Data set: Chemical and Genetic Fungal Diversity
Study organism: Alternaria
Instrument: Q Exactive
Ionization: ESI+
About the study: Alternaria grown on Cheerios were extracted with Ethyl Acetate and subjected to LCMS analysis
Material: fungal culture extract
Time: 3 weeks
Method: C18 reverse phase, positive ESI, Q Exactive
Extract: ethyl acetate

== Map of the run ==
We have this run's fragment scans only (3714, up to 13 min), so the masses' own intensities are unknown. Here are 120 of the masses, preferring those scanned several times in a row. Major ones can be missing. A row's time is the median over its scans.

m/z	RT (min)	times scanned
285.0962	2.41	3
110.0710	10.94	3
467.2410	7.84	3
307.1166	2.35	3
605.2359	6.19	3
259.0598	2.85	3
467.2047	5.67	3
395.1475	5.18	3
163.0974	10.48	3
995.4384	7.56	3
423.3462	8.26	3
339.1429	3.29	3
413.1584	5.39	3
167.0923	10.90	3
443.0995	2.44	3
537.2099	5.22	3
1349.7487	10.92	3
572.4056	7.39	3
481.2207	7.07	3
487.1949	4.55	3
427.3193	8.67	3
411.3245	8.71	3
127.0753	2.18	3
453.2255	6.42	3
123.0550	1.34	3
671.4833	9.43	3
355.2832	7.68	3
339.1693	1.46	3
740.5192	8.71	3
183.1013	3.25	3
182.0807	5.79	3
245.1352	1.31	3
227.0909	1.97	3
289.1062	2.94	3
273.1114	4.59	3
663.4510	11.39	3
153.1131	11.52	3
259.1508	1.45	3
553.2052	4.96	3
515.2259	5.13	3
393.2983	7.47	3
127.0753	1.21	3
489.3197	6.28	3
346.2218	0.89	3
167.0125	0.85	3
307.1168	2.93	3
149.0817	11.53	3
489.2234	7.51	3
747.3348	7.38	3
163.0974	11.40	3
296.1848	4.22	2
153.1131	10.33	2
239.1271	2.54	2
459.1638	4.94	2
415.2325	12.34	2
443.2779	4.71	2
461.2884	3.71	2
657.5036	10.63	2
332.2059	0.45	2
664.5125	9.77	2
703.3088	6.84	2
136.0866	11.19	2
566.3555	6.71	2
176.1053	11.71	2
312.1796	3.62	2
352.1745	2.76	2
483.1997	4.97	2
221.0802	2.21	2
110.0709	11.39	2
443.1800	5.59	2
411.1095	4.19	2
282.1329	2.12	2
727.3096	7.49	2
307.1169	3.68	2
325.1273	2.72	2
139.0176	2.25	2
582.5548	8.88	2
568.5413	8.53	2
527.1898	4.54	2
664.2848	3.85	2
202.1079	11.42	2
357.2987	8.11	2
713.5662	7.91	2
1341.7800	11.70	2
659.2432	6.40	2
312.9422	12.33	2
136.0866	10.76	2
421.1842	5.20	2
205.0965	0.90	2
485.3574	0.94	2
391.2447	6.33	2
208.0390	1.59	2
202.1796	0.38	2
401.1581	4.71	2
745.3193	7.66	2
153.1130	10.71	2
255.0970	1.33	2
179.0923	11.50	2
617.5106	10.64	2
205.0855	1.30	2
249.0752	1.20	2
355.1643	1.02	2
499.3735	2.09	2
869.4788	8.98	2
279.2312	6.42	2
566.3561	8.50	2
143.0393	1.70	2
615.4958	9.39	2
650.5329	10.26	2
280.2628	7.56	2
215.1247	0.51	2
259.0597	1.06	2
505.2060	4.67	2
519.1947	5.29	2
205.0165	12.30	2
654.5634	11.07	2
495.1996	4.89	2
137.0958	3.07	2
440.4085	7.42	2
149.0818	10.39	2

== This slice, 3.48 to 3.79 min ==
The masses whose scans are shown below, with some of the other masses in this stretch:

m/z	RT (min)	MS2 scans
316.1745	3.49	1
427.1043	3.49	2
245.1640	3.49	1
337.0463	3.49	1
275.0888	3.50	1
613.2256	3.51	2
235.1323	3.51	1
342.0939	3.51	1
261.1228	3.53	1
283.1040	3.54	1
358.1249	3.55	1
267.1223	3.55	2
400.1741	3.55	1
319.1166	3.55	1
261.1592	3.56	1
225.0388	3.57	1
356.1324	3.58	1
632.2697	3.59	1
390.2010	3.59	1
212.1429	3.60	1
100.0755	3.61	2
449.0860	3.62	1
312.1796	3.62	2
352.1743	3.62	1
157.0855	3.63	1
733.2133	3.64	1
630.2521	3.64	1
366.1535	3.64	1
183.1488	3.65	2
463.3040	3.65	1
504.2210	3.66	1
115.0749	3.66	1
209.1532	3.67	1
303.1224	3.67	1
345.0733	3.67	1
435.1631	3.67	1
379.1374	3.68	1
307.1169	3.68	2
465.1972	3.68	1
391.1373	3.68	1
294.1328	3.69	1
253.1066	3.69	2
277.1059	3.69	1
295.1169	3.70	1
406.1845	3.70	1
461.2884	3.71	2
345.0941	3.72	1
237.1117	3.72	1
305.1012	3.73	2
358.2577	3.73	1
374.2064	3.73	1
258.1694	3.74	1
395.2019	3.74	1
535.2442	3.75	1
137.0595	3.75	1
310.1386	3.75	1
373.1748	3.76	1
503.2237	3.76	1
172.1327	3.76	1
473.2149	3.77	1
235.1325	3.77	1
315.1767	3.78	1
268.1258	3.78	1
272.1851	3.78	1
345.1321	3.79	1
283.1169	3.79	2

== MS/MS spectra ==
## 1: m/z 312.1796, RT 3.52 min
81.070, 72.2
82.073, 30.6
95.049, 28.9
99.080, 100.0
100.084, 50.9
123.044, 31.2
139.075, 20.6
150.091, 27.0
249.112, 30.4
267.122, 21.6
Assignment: Composition C16H26NO5+; not identified further. Confidence 0.98.
Assigned peaks:
  m/z 267.122 C14H19O5+ (C2H7N lost)
  m/z 249.112 C14H17O4+
  m/z 150.091 C9H12NO+
  m/z 139.075 C8H11O2+
  m/z 123.044 C7H7O2+
  m/z 99.080 C6H11O+
  m/z 95.049 C6H7O+
  m/z 81.070 C6H9+

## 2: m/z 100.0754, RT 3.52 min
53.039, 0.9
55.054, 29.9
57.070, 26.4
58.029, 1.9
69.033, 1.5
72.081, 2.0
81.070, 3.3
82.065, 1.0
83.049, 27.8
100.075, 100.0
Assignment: Composition C5H10NO+; not identified further. Confidence 1.00.
Assigned peaks:
  m/z 100.075 C5H10NO+ precursor
  m/z 83.049 C5H7O+ (NH3 lost)
  m/z 72.081 C4H10N+ (CO lost)
  m/z 69.033 C4H5O+ (CH5N lost)
  m/z 58.029 C2H4NO+ (C3H6 lost)
  m/z 57.070 C4H9+ (HNCO lost)
  m/z 55.054 C4H7+ (CH3NO lost)

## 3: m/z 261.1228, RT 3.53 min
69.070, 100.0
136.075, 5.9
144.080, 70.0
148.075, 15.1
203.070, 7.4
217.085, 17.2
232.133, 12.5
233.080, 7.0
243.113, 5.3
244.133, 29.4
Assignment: Ion C14H17N2O3+, likely [M+H]+ of C14H16N2O3; structure open. Confidence 0.79.
Assigned peaks:
  m/z 217.085 C13H13O3+ (CH4N2 lost)
  m/z 203.070 C12H11O3+ (C2H6N2 lost)
  m/z 148.075 C9H10NO+
  m/z 144.080 C10H10N+
  m/z 136.075 C8H10NO+
  m/z 69.070 C5H9+

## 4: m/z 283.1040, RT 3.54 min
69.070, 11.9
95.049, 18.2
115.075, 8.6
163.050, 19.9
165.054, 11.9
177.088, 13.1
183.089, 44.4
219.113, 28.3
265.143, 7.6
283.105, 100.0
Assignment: Elutes with scan 3, and together they fit one molecule, C14H16N2O3, as [M+H]+ there and [M+Na]+ here. The ion is then C14H16N2NaO3+.
Assigned peaks:
  m/z 283.105 C14H16N2NaO3+ precursor
  m/z 183.089 C10H12N2Na+
  m/z 165.054 C9H9O3+
  m/z 163.050 C8H7N2O2+
  m/z 115.075 C6H11O2+
  m/z 95.049 C6H7O+
  m/z 69.070 C5H9+

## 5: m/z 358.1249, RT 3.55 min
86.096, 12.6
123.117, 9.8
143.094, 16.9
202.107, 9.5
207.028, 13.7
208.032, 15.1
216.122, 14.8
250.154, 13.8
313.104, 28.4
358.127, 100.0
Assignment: Ion C17H21NNaO6+, likely [M+Na]+ of C17H21NO6; structure open. A better scan would help confirm this. Confidence 0.86.
Assigned peaks:
  m/z 358.127 C17H21NNaO6+ precursor
  m/z 313.104 C16H18NaO5+ (CH3NO lost)
  m/z 216.122 C10H18NO4+
  m/z 207.028 C10H7O5+
  m/z 202.107 C9H16NO4+
  m/z 123.117 C9H15+
  m/z 86.096 C5H12N+

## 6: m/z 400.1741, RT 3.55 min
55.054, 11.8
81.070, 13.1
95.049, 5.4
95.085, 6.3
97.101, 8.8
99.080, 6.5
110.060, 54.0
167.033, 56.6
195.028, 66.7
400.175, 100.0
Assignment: Ion C22H26NO6+, likely [M+H]+ of C22H25NO6; structure open. Confidence 0.83.
Assigned peaks:
  m/z 400.175 C22H26NO6+ precursor
  m/z 195.028 C9H7O5+
  m/z 167.033 C8H7O4+
  m/z 110.060 C6H8NO+
  m/z 99.080 C6H11O+
  m/z 97.101 C7H13+
  m/z 95.085 C7H11+
  m/z 95.049 C6H7O+
  m/z 81.070 C6H9+
  m/z 55.054 C4H7+

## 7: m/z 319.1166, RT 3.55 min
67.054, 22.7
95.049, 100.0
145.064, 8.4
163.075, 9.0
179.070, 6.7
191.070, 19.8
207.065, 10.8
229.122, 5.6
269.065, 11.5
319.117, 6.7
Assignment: Composition C17H19O6+; not identified further. Confidence 1.00.
Assigned peaks:
  m/z 319.117 C17H19O6+ precursor
  m/z 229.122 C15H17O2+ (C2H2O4 lost)
  m/z 207.065 C11H11O4+
  m/z 191.070 C11H11O3+
  m/z 179.070 C10H11O3+
  m/z 163.075 C10H11O2+
  m/z 145.064 C10H9O+
  m/z 95.049 C6H7O+
  m/z 67.054 C5H7+

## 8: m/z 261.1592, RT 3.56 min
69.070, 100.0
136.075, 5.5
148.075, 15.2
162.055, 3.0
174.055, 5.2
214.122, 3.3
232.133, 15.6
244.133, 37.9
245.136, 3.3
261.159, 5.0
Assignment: Ion C15H21N2O2+, likely [M+H]+ of C15H20N2O2; structure open. Confidence 0.87.
Assigned peaks:
  m/z 261.159 C15H21N2O2+ precursor
  m/z 244.133 C15H18NO2+ (NH3 lost)
  m/z 232.133 C14H18NO2+ (CH3N lost)
  m/z 174.055 C10H8NO2+ (C5H13N lost)
  m/z 148.075 C9H10NO+
  m/z 136.075 C8H10NO+
  m/z 69.070 C5H9+

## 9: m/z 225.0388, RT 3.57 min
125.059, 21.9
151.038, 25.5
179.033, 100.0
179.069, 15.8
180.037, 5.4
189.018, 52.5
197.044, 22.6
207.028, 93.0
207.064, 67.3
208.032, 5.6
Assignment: Ion C10H9O6+, likely [M+H]+ of C10H8O6; structure open. Confidence 0.83.
Assigned peaks:
  m/z 207.028 C10H7O5+ (H2O lost)
  m/z 197.044 C9H9O5+ (CO lost)
  m/z 179.033 C9H7O4+ (CH2O2 lost)
  m/z 151.038 C8H7O3+ (C2H2O3 lost)
  m/z 125.059 C7H9O2+ (C3O4 lost)

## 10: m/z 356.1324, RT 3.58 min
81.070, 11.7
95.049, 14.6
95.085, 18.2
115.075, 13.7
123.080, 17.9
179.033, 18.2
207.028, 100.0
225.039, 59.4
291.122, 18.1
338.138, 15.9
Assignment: Ion formula probably C16H22NO8+. A better scan would help confirm this. Confidence 0.79.
Assigned peaks:
  m/z 225.039 C10H9O6+
  m/z 207.028 C10H7O5+
  m/z 179.033 C9H7O4+
  m/z 123.080 C8H11O+
  m/z 115.075 C6H11O2+
  m/z 95.085 C7H11+
  m/z 95.049 C6H7O+
  m/z 81.070 C6H9+

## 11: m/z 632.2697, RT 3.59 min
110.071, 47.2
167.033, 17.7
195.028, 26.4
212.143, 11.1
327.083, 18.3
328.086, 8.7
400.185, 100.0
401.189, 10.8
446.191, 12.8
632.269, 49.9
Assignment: Ion C33H38N5O8+, likely [M+H]+ of C33H37N5O8; structure open. Confidence 0.96. Class: Carboxylic acids and derivatives.
Assigned peaks:
  m/z 632.269 C33H38N5O8+ precursor
  m/z 446.191 C22H28N3O7+
  m/z 400.185 C21H26N3O5+
  m/z 327.083 C16H13N3O5+•
  m/z 212.143 C15H18N+
  m/z 195.028 C9H7O5+
  m/z 167.033 C8H7O4+
  m/z 110.071 C5H8N3+

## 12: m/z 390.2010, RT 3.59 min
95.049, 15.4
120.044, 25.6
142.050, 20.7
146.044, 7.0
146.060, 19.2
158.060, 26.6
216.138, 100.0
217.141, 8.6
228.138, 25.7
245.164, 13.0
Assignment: Ion C20H28N3O5+, likely [M+H]+ of C20H27N3O5; structure open. Confidence 0.93. Class: Carboxylic acids and derivatives.
Assigned peaks:
  m/z 245.164 C15H21N2O+
  m/z 228.138 C15H18NO+
  m/z 216.138 C14H18NO+
  m/z 158.060 C10H8NO+
  m/z 146.060 C9H8NO+
  m/z 146.044 C5H8NO4+
  m/z 142.050 C6H8NO3+
  m/z 120.044 C7H6NO+
  m/z 95.049 C6H7O+

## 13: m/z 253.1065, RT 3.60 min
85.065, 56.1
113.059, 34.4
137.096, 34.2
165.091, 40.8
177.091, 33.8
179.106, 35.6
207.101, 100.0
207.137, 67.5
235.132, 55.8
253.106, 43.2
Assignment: Ion C13H17O5+, likely [M+H]+ of C13H16O5; structure open. Confidence 0.96.
Assigned peaks:
  m/z 253.106 C13H17O5+ precursor
  m/z 207.101 C12H15O3+ (CH2O2 lost)
  m/z 179.106 C11H15O2+ (C2H2O3 lost)
  m/z 177.091 C11H13O2+ (C2H4O3 lost)
  m/z 165.091 C10H13O2+ (C3H4O3 lost)
  m/z 137.096 C9H13O+
  m/z 113.059 C6H9O2+
  m/z 85.065 C5H9O+

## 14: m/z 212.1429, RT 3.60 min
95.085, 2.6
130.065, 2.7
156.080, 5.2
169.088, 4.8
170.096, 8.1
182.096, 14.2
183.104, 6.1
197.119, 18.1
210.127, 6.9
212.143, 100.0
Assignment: Composition C15H18N+; not identified further. Confidence 1.00.
Assigned peaks:
  m/z 212.143 C15H18N+ precursor
  m/z 197.119 C14H15N+•
  m/z 183.104 C13H13N+•
  m/z 182.096 C13H12N+ (C2H6 lost)
  m/z 170.096 C12H12N+ (C3H6 lost)
  m/z 169.088 C12H11N+•
  m/z 156.080 C11H10N+ (C4H8 lost)
  m/z 130.065 C9H8N+ (C6H10 lost)
  m/z 95.085 C7H11+

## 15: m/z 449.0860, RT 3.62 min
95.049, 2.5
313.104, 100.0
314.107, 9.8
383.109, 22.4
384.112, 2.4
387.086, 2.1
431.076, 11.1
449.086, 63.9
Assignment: [M+Na]+ of C19H22O9S; best candidate, uncertain: Cyclosulfoxicurvularin, CC1CCCC2C(C(=O)c3c(O)cc(O)cc3CC(=O)O1)C(O)(C(=O)O)C[S+]2[O-]. Confidence 0.67.
Chance of each structure for C19H22O9S [M+Na]+:
  Cyclosulfoxicurvularin, CC1CCCC2C(C(=O)c3c(O)cc(O)cc3CC(=O)O1)C(O)(C(=O)O)C[S+]2[O-] (0.67)
  CC1CCCC(S(=O)CC(=O)C(=O)O)CC(=O)c2c(O)cc(O)cc2CC(=O)O1 (in silico) (0.03)
  something else (0.30)
Assigned peaks:
  m/z 449.086 C19H22NaO9S+ precursor
  m/z 431.076 C19H20NaO8S+ (H2O lost)
  m/z 383.109 C19H20NaO7+ (H2O2S lost)
  m/z 313.104 C16H18NaO5+

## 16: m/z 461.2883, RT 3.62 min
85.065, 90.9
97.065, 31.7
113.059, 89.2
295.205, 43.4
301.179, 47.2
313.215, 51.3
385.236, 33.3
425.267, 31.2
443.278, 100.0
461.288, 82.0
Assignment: Composition C27H41O6+; not identified further. Confidence 1.00.
Assigned peaks:
  m/z 461.288 C27H41O6+ precursor
  m/z 443.278 C27H39O5+ (H2O lost)
  m/z 425.267 C27H37O4+ (2 H2O lost)
  m/z 385.236 C24H33O4+ (C3H8O2 lost)
  m/z 313.215 C21H29O2+
  m/z 301.179 C19H25O3+
  m/z 295.205 C21H27O+
  m/z 113.059 C6H9O2+
  m/z 97.065 C6H9O+
  m/z 85.065 C5H9O+

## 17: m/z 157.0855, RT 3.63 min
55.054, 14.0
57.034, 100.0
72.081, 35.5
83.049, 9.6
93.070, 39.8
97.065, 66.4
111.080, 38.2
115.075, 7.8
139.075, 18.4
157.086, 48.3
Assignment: Composition C8H13O3+; not identified further. Confidence 1.00.
Assigned peaks:
  m/z 157.086 C8H13O3+ precursor
  m/z 139.075 C8H11O2+ (H2O lost)
  m/z 115.075 C6H11O2+ (C2H2O lost)
  m/z 111.080 C7H11O+ (CH2O2 lost)
  m/z 97.065 C6H9O+ (C2H4O2 lost)
  m/z 93.070 C7H9+ (CH2O2 + H2O lost)
  m/z 83.049 C5H7O+ (C3H6O2 lost)
  m/z 57.034 C3H5O+
  m/z 55.054 C4H7+

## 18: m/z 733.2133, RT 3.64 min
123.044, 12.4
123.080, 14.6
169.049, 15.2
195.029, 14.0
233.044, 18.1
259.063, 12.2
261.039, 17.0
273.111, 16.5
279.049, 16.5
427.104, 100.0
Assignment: By mass alone: 169.049 C8H9O4+, 123.080 C8H11O+, 123.044 C7H7O2+. No confident formula. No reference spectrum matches.

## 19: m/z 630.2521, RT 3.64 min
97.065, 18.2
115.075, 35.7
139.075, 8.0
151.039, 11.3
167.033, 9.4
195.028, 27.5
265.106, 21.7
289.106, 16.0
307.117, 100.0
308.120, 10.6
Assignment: By mass alone: 115.075 C6H11O2+, 97.065 C6H9O+. Ranked ion formulas (unconfirmed): C32H40NO12+ 0.50. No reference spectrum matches.

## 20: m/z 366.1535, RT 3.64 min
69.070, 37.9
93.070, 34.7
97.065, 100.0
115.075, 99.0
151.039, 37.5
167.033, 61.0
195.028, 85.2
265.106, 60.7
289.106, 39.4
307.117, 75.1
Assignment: Ion C18H24NO7+, likely [M+NH4]+ of C18H20O7; structure open. Confidence 0.99.
Chance of each structure for C18H20O7 [M+NH4]+:
  CC(=O)Oc1cc2c(c(OC(C)=O)c1)C(=O)CCCC(C)OC(=O)C2 (0.18)
  something else (0.82)
Assigned peaks:
  m/z 307.117 C16H19O6+ (C2H5NO lost)
  m/z 289.106 C16H17O5+ (C2H7NO2 lost)
  m/z 265.106 C14H17O5+
  m/z 195.028 C9H7O5+
  m/z 167.033 C8H7O4+
  m/z 151.039 C8H7O3+
  m/z 115.075 C6H11O2+
  m/z 97.065 C6H9O+
  m/z 93.070 C7H9+
  m/z 69.070 C5H9+

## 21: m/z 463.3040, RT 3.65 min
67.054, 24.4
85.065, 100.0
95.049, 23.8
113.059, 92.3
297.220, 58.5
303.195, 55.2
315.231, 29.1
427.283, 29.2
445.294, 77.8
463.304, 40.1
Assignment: Composition C27H43O6+; not identified further. Confidence 1.00.
Assigned peaks:
  m/z 463.304 C27H43O6+ precursor
  m/z 445.294 C27H41O5+ (H2O lost)
  m/z 427.283 C27H39O4+ (2 H2O lost)
  m/z 315.231 C21H31O2+
  m/z 303.195 C19H27O3+
  m/z 297.220 C21H29O+
  m/z 113.059 C6H9O2+
  m/z 95.049 C6H7O+
  m/z 85.065 C5H9O+
  m/z 67.054 C5H7+

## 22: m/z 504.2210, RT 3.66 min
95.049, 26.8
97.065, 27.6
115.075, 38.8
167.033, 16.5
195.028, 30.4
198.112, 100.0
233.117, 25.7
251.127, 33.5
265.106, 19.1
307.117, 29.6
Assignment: Composition C26H34NO9+; not identified further. Confidence 0.95.
Assigned peaks:
  m/z 307.117 C16H19O6+
  m/z 265.106 C14H17O5+
  m/z 251.127 C14H19O4+
  m/z 233.117 C14H17O3+
  m/z 198.112 C10H16NO3+
  m/z 195.028 C9H7O5+
  m/z 167.033 C8H7O4+
  m/z 115.075 C6H11O2+
  m/z 97.065 C6H9O+
  m/z 95.049 C6H7O+

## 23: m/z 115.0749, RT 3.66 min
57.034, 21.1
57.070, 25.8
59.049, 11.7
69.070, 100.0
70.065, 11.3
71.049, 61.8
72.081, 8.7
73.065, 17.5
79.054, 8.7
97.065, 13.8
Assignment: Neutral losses: H2O to 97.065, C2H2O to 73.065, CH2O2 to 69.070. By mass alone: 97.065 C6H9O+, 73.065 C4H9O+, 71.049 C4H7O+, 70.065 C4H8N+, 69.070 C5H9+, 59.049 C3H7O+, 57.070 C4H9+, 57.034 C3H5O+. No confident formula. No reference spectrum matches.

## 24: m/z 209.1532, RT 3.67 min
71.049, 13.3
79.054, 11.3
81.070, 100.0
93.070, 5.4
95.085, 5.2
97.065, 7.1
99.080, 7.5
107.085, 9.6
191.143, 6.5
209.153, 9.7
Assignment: Composition C13H21O2+; not identified further. Confidence 1.00.
Assigned peaks:
  m/z 209.153 C13H21O2+ precursor
  m/z 191.143 C13H19O+ (H2O lost)
  m/z 107.085 C8H11+
  m/z 99.080 C6H11O+
  m/z 97.065 C6H9O+
  m/z 95.085 C7H11+
  m/z 93.070 C7H9+
  m/z 81.070 C6H9+
  m/z 79.054 C6H7+
  m/z 71.049 C4H7O+

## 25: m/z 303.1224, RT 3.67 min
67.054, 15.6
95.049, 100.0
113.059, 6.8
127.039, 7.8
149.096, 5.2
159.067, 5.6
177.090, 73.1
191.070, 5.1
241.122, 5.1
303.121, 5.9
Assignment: Composition C17H19O5+; not identified further. Confidence 1.00.
Assigned peaks:
  m/z 303.121 C17H19O5+ precursor
  m/z 241.122 C16H17O2+ (CH2O3 lost)
  m/z 191.070 C11H11O3+
  m/z 177.090 C11H13O2+
  m/z 149.096 C10H13O+
  m/z 127.039 C6H7O3+
  m/z 113.059 C6H9O2+
  m/z 95.049 C6H7O+
  m/z 67.054 C5H7+

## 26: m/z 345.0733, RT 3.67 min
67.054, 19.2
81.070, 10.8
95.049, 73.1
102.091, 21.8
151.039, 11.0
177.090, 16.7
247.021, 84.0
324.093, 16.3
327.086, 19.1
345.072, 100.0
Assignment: By mass alone: 102.091 C5H12NO+, 95.049 C6H7O+, 81.070 C6H9+, 67.054 C5H7+. No confident formula. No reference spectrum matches.

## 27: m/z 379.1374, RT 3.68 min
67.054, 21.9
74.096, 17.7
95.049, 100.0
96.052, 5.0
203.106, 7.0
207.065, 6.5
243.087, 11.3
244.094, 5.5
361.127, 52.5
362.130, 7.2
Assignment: Ion C19H23O8+, likely [M+H]+ of C19H22O8; structure open. Confidence 0.96.
Assigned peaks:
  m/z 361.127 C19H21O7+ (H2O lost)
  m/z 207.065 C11H11O4+
  m/z 203.106 C13H15O2+
  m/z 95.049 C6H7O+
  m/z 67.054 C5H7+

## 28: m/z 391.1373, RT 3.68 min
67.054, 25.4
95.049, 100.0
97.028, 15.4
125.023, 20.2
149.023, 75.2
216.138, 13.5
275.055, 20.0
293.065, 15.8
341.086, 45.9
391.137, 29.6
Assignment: Composition C20H23O8+; not identified further. Confidence 0.99.
Assigned peaks:
  m/z 391.137 C20H23O8+ precursor
  m/z 293.065 C14H13O7+ (C6H10O lost)
  m/z 275.055 C14H11O6+
  m/z 149.023 C8H5O3+
  m/z 125.023 C6H5O3+
  m/z 97.028 C5H5O2+
  m/z 95.049 C6H7O+
  m/z 67.054 C5H7+

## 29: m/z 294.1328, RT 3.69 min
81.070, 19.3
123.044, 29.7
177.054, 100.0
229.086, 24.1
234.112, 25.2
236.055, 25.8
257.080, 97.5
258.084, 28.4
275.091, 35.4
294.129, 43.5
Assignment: Composition C15H20NO5+; not identified further. Confidence 0.96.
Assigned peaks:
  m/z 236.055 C11H10NO5+ (C4H10 lost)
  m/z 234.112 C13H16NO3+ (C2H4O2 lost)
  m/z 229.086 C14H13O3+
  m/z 177.054 C10H9O3+
  m/z 123.044 C7H7O2+
  m/z 81.070 C6H9+

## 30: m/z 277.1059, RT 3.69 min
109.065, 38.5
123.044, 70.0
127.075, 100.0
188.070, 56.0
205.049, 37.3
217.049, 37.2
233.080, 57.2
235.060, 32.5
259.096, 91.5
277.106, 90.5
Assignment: Composition C15H17O5+; not identified further. Confidence 1.00.
Assigned peaks:
  m/z 277.106 C15H17O5+ precursor
  m/z 259.096 C15H15O4+ (H2O lost)
  m/z 235.060 C12H11O5+ (C3H6 lost)
  m/z 233.080 C13H13O4+ (C2H4O lost)
  m/z 217.049 C12H9O4+ (C3H8O lost)
  m/z 205.049 C11H9O4+ (C4H8O lost)
  m/z 127.075 C7H11O2+
  m/z 123.044 C7H7O2+
  m/z 109.065 C7H9O+

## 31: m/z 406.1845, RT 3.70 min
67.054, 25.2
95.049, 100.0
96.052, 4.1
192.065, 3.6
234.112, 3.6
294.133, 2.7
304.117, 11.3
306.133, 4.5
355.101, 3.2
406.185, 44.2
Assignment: Composition C21H28NO7+; not identified further. Confidence 0.98.
Assigned peaks:
  m/z 406.185 C21H28NO7+ precursor
  m/z 306.133 C16H20NO5+
  m/z 304.117 C16H18NO5+
  m/z 95.049 C6H7O+
  m/z 67.054 C5H7+

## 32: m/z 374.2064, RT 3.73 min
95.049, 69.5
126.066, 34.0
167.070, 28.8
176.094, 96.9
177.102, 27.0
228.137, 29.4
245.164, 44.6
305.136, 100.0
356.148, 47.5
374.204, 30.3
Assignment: Neutral losses: C5H7NO3 to 245.164. By mass alone: 126.066 C5H8N3O+, 95.049 C6H7O+. Ranked ion formulas (unconfirmed): C20H28N3O4+ 0.48. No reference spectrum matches.

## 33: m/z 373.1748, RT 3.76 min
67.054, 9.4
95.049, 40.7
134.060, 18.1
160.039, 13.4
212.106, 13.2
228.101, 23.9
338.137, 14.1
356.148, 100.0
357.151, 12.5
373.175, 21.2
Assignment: Composition C20H25N2O5+; not identified further. Confidence 1.00.
Assigned peaks:
  m/z 373.175 C20H25N2O5+ precursor
  m/z 356.148 C20H22NO5+ (NH3 lost)
  m/z 338.137 C20H20NO4+ (H2O + NH3 lost)
  m/z 228.101 C14H14NO2+
  m/z 212.106 C14H14NO+
  m/z 160.039 C9H6NO2+
  m/z 134.060 C8H8NO+
  m/z 95.049 C6H7O+
  m/z 67.054 C5H7+

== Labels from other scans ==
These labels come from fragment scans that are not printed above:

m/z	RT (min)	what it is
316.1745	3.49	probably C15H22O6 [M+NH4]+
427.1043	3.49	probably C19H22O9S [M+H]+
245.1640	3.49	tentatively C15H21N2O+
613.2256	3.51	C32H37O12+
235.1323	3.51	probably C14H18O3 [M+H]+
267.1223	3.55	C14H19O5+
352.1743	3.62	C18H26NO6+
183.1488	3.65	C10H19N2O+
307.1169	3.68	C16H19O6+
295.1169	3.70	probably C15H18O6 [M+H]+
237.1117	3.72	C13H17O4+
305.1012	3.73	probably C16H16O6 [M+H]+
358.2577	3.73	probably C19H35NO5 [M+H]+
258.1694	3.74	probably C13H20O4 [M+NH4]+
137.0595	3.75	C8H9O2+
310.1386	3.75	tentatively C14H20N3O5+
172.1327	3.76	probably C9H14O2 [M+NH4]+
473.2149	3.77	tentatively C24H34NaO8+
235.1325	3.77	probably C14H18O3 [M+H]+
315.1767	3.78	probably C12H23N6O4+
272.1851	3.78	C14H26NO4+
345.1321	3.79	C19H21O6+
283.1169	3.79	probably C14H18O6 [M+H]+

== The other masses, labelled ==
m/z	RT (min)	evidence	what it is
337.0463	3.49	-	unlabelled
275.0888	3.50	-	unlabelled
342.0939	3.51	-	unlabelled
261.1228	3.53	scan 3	probably C14H16N2O3 [M+H]+
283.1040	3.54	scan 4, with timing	probably [M+Na]+ of the molecule that gives 261.1228 (C14H16N2O3)
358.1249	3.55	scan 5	probably C17H21NO6 [M+Na]+
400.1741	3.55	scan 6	probably C22H25NO6 [M+H]+
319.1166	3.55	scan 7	C17H19O6+
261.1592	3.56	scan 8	probably C15H20N2O2 [M+H]+
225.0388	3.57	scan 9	probably C10H8O6 [M+H]+
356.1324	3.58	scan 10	tentatively C16H22NO8+
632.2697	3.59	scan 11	probably C33H37N5O8 [M+H]+
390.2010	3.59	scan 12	probably C20H27N3O5 [M+H]+
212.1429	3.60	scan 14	C15H18N+
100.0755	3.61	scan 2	C5H10NO+
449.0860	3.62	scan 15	tentatively Cyclosulfoxicurvularin, C19H22O9S [M+Na]+
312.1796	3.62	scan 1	C16H26NO5+
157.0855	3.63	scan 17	C8H13O3+
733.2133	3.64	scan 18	unlabelled
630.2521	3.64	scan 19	unlabelled
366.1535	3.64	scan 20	probably C18H20O7 [M+NH4]+
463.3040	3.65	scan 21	C27H43O6+
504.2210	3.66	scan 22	C26H34NO9+
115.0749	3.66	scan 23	unlabelled
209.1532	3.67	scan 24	C13H21O2+
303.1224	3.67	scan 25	C17H19O5+
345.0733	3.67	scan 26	unlabelled
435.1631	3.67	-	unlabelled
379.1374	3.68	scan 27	probably C19H22O8 [M+H]+
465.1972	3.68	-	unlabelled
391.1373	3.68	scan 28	C20H23O8+
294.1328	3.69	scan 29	C15H20NO5+
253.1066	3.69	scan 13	probably C13H16O5 [M+H]+
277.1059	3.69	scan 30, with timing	probably [M+H-H2O]+ of the molecule that gives 295.1169 (C15H18O6)
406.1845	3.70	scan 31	C21H28NO7+
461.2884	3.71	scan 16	C27H41O6+
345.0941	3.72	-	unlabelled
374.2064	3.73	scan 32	unlabelled
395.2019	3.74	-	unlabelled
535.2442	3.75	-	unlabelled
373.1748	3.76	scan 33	C20H25N2O5+
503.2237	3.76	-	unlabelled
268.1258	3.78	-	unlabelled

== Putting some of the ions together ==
- At 3.53 min, 2 masses probably come from one molecule, C14H16N2O3: 261.1228 [M+H]+ and 283.1040 [M+Na]+.
- At 3.70 min, 2 masses probably come from one molecule, C15H18O6: 295.1169 [M+H]+ and 277.1059 [M+H-H2O]+.